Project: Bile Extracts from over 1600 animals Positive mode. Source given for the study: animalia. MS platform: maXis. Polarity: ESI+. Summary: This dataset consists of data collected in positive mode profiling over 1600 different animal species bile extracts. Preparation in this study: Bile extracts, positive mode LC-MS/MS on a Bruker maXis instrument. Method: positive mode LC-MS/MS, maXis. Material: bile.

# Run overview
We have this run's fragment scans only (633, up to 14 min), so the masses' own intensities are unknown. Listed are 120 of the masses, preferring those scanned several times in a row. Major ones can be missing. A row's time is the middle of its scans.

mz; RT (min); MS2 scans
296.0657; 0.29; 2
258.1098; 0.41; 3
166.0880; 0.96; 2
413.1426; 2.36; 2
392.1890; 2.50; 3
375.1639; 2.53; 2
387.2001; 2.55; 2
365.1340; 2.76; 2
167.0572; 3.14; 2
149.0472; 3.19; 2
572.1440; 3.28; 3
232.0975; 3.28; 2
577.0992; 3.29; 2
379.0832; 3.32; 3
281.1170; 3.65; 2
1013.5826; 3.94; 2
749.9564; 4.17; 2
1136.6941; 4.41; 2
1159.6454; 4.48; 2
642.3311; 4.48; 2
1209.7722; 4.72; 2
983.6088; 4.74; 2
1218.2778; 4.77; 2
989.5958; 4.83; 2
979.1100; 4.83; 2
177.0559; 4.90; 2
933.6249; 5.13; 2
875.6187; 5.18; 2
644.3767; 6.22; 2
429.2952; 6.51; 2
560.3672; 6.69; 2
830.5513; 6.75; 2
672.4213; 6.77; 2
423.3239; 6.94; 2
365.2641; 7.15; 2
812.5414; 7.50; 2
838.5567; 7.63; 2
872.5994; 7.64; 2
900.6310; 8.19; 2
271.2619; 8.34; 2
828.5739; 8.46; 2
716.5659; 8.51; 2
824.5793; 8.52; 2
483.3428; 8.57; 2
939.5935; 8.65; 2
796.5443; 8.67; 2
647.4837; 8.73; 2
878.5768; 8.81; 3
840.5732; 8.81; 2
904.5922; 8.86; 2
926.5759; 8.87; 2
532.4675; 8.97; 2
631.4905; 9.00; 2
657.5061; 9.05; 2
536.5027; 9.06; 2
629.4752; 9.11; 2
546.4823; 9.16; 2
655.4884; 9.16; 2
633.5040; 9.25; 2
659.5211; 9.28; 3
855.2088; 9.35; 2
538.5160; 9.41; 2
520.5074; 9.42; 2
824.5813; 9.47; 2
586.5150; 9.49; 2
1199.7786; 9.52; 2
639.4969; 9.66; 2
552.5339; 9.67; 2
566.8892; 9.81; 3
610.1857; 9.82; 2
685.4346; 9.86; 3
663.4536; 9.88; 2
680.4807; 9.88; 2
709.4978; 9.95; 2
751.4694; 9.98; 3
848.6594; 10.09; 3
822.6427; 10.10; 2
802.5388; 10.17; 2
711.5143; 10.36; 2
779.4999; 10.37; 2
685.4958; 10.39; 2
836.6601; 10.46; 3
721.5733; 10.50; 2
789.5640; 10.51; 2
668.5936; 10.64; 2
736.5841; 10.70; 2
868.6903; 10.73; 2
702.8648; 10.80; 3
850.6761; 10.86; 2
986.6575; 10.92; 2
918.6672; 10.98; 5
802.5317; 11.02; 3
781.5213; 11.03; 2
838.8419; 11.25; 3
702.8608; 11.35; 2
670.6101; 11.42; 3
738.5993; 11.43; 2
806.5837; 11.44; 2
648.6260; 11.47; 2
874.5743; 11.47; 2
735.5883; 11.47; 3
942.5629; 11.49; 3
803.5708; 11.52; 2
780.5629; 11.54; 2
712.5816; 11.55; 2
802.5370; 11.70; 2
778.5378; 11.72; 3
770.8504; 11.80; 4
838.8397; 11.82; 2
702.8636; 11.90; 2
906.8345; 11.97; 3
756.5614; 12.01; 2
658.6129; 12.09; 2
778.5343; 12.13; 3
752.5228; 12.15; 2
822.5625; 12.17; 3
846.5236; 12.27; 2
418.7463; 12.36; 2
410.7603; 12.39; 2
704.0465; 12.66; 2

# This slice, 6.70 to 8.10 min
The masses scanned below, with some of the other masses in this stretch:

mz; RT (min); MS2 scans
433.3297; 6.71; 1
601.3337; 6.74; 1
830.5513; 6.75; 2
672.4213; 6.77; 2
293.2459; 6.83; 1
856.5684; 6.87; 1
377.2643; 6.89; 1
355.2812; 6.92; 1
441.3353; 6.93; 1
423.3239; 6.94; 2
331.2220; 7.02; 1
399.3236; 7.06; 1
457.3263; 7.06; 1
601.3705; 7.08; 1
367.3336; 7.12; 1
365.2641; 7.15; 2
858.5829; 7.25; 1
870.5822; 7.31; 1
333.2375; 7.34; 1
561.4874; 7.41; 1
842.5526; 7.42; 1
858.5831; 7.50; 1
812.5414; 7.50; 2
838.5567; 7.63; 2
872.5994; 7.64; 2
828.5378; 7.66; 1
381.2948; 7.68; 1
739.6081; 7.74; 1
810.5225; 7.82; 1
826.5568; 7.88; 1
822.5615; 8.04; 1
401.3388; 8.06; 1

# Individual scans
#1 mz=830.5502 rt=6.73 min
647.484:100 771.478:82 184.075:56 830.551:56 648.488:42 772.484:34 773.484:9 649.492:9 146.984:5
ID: Likely the lipid PC 34:1;O3 (C42H82NO11P, [M+Na]+). Estimated probability 0.81.
Peak assignments: 830.551 precursor | 771.478 C39H73NaO11P+ loss of C3H9N | 146.984 C4H4O4P+

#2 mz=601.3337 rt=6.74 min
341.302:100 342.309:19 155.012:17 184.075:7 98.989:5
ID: Likely the lipid LPI 18:0 (C27H53O12P, [M+H]+). Estimated probability 0.77.
Peak assignments: 341.302 C21H41O3+

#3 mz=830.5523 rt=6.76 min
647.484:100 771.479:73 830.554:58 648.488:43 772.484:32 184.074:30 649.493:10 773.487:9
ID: Likely the lipid PC 34:1;O3 (C42H82NO11P, [M+Na]+). Estimated probability 0.81.
Peak assignments: 830.554 precursor | 771.479 C39H73NaO11P+ loss of C3H9N

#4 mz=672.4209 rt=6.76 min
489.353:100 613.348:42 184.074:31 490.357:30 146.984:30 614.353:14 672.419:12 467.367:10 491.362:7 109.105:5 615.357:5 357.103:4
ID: [M+Na]+ of PC 25:1;O, C33H64NO9P. Estimated probability 0.98.
Peak assignments: 672.419 precursor | 613.348 C30H55NaO9P+ loss of C3H9N | 146.984 C4H4O4P+

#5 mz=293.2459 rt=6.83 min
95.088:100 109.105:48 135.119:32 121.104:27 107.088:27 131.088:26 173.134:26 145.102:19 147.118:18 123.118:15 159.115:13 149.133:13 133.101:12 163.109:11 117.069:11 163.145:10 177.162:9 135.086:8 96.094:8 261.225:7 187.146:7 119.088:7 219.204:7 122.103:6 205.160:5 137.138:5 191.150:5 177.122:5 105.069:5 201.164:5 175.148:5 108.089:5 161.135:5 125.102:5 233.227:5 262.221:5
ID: Composition C19H33O2+; not identified further. A better scan would help confirm this. Some main peaks are unassigned, so the spectrum may be mixed.

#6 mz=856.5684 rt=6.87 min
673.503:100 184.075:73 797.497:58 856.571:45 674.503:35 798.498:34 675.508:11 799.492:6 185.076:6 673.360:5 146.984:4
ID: A weak lead: PC 36:2;O3, C44H84NO11P, [M+Na]+. Estimated probability 0.58.
Peak assignments: 856.571 precursor | 797.497 C41H75NaO11P+ loss of C3H9N | 146.984 C4H4O4P+

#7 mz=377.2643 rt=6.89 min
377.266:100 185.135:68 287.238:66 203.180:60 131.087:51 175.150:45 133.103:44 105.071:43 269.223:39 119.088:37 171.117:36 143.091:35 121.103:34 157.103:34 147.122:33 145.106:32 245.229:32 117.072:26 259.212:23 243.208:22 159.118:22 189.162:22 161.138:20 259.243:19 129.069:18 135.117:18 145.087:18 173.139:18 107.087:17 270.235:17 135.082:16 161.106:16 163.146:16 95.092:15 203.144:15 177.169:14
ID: Composition C21H38NaO4+; not identified further. Another ion of the same compound would help confirm this. Estimated probability 0.97.
Peak assignments: 377.266 precursor | 287.238 C20H31O+ | 259.243 C19H31+ | 245.229 C18H29+ | 203.180 C15H23+ | 203.144 C14H19O+ | 175.150 C13H19+ | 171.117 C13H15+ | 159.118 C12H15+ | 145.087 C7H13O3+ | 135.117 C10H15+ | 131.087 C10H11+ | 105.071 C8H9+

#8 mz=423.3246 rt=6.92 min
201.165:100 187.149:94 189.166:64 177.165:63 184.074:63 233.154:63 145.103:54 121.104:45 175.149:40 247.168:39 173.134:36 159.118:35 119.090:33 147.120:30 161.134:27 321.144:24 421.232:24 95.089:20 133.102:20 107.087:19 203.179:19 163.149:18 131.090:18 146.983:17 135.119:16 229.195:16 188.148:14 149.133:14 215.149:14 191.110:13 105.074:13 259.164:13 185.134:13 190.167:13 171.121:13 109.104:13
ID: Small ions: 163.149 C12H19+, 159.118 C12H15+, 149.133 C11H17+, 107.087 C8H11+.

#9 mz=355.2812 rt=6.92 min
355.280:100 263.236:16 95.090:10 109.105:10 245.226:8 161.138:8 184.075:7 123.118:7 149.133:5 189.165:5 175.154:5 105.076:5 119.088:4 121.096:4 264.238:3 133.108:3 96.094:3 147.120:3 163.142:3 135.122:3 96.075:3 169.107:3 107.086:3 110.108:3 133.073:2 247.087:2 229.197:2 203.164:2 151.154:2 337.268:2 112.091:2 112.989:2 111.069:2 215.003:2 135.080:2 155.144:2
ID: Small ions: 149.133 C11H17+, 123.118 C9H15+, 121.096 C4H13N2O2+, 107.086 C8H11+.

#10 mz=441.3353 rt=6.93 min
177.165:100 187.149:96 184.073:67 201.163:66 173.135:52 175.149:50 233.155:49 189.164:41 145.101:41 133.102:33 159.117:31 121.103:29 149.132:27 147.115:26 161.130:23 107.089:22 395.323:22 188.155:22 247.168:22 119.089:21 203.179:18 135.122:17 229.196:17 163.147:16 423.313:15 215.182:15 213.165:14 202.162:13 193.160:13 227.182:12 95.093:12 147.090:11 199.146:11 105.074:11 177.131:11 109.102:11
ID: Small ions: 159.117 C12H15+, 145.101 C11H13+, 109.102 C8H13+.

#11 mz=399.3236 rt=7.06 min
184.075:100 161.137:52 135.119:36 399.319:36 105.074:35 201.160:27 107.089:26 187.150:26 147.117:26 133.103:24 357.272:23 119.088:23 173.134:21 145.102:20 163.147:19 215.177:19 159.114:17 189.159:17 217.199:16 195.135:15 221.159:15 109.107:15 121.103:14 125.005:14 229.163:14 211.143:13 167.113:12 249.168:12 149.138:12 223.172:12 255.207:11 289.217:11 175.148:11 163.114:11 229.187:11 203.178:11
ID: Small ions: 147.117 C11H15+, 121.103 C9H13+.

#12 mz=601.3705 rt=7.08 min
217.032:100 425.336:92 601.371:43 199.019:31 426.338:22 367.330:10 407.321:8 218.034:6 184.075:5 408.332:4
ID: Tentative composition C33H54NaO8+. Another ion of the same compound would help confirm this. Estimated probability 0.62.
Peak assignments: 601.371 precursor | 425.336 C27H46NaO2+ loss of C6H8O6 | 217.032 C6H10NaO7+

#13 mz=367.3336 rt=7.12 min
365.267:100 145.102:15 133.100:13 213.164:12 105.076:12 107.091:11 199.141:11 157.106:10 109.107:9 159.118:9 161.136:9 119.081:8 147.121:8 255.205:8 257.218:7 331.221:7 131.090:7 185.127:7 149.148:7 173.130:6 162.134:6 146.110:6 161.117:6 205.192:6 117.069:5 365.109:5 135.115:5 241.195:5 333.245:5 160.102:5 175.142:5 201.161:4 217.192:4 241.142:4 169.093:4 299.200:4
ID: Composition C27H43+; not identified further. A better scan would help confirm this. Some main peaks are unassigned, so the spectrum may be mixed.

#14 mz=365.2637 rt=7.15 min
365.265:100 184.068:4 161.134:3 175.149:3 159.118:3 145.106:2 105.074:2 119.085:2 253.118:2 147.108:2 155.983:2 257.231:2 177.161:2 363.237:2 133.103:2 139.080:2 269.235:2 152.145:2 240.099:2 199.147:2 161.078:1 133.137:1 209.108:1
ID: Tentative composition C22H37O4+. A better scan would help confirm this.

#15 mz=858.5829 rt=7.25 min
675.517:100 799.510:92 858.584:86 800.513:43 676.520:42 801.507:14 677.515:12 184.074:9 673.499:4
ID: Ion C46H85NO11P+, likely [M+H]+ of C46H84NO11P; structure open. A better scan would help confirm this. Estimated probability 0.74.
Peak assignments: 858.584 precursor | 799.510 C43H76O11P+ loss of C3H9N

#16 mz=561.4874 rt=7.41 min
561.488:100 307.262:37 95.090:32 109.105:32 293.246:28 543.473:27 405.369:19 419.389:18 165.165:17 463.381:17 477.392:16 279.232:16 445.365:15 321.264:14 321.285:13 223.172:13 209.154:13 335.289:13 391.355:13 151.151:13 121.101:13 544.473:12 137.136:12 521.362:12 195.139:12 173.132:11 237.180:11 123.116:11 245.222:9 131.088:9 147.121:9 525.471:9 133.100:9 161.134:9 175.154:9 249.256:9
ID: Composition C36H65O4+; not identified further. Estimated probability 0.99. Likely class: Fatty Acyls.
Peak assignments: 561.488 precursor | 543.473 C36H63O3+ loss of H2O | 525.471 C36H61O2+ loss of 2 H2O | 477.392 C30H53O4+ loss of C6H12 | 463.381 C29H51O4+ loss of C7H14 | 445.365 C29H49O3+ loss of C7H16O | 419.389 C28H51O2+ loss of C8H14O2 | 405.369 C27H49O2+ loss of C9H16O2 | 391.355 C26H47O2+ loss of C10H18O2 | 307.262 C20H35O2+ | 293.246 C19H33O2+ | 279.232 C18H31O2+ | 249.256 C18H33+ | 209.154 C13H21O2+ | 195.139 C12H19O2+ | 173.132 C13H17+ | 165.165 C12H21+ | 133.100 C10H13+ | 123.116 C9H15+ | 121.101 C9H13+

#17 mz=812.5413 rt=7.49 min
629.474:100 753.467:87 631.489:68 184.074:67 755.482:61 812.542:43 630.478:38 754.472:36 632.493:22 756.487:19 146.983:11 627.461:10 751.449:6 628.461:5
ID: A weak lead: PC 34:2;O2, C42H80NO10P, [M+Na]+. Estimated probability 0.60.
Peak assignments: 812.542 precursor | 755.482 C39H73NaO10P+ loss of C3H7N | 753.467 C39H71NaO10P+ loss of C3H9N

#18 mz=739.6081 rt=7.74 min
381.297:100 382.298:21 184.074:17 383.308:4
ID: Composition C42H84NaO8+; not identified further. Estimated probability 0.96.

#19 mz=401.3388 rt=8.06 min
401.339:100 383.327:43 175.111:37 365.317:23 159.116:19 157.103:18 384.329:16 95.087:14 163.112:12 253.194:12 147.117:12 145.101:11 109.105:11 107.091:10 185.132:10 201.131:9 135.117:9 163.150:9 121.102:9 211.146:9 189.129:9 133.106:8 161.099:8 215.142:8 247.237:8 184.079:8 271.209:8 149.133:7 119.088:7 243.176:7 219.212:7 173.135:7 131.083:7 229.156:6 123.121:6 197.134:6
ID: Ion C27H45O2+, likely [M+H]+ of C27H44O2; structure open. Estimated probability 0.94. Likely class: Steroids and steroid derivatives.
Peak assignments: 401.339 precursor | 383.327 C27H43O+ loss of H2O | 365.317 C27H41+ loss of 2 H2O | 243.176 C17H23O+ loss of C10H22O | 219.212 C16H27+ loss of C11H18O2 | 215.142 C15H19O+ loss of C12H26O | 197.134 C15H17+ | 189.129 C13H17O+ | 185.132 C14H17+ | 175.111 C12H15O+ | 163.150 C12H19+ | 163.112 C11H15O+ | 159.116 C12H15+ | 149.133 C11H17+ | 147.117 C11H15+ | 145.101 C11H13+ | 135.117 C10H15+ | 121.102 C9H13+ | 95.087 C7H11+

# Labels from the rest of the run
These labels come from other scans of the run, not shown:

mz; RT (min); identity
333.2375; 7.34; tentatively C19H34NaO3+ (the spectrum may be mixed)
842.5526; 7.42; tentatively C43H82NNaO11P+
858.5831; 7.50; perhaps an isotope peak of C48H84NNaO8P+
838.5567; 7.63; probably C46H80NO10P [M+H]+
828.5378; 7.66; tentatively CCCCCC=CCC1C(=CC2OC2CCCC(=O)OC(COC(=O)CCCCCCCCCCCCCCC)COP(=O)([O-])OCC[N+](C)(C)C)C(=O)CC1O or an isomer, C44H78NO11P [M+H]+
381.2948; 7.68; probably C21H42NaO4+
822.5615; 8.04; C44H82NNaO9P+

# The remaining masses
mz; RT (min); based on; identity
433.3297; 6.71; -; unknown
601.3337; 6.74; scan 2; likely LPI 18:0, C27H53O12P [M+H]+
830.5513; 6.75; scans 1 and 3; likely PC 34:1;O3, C42H82NO11P [M+Na]+
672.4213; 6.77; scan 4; PC 25:1;O, C33H64NO9P [M+Na]+
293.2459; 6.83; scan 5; probably C19H33O2+ (the spectrum may be mixed)
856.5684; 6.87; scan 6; tentatively PC 36:2;O3, C44H84NO11P [M+Na]+
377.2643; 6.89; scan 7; probably C21H38NaO4+
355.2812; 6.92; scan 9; unknown
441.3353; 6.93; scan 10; unknown
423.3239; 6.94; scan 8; unknown
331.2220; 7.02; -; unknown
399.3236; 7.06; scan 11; unknown
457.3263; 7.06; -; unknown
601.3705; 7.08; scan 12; tentatively C33H54NaO8+
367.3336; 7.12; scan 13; probably C27H43+ (the spectrum may be mixed)
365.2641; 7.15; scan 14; tentatively C22H37O4+
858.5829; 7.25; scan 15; probably C46H84NO11P [M+H]+
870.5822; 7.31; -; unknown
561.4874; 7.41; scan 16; C36H65O4+
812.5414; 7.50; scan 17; tentatively PC 34:2;O2, C42H80NO10P [M+Na]+
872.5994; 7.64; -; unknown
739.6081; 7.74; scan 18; C42H84NaO8+
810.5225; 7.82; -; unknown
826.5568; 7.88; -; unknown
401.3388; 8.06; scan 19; probably C27H44O2 [M+H]+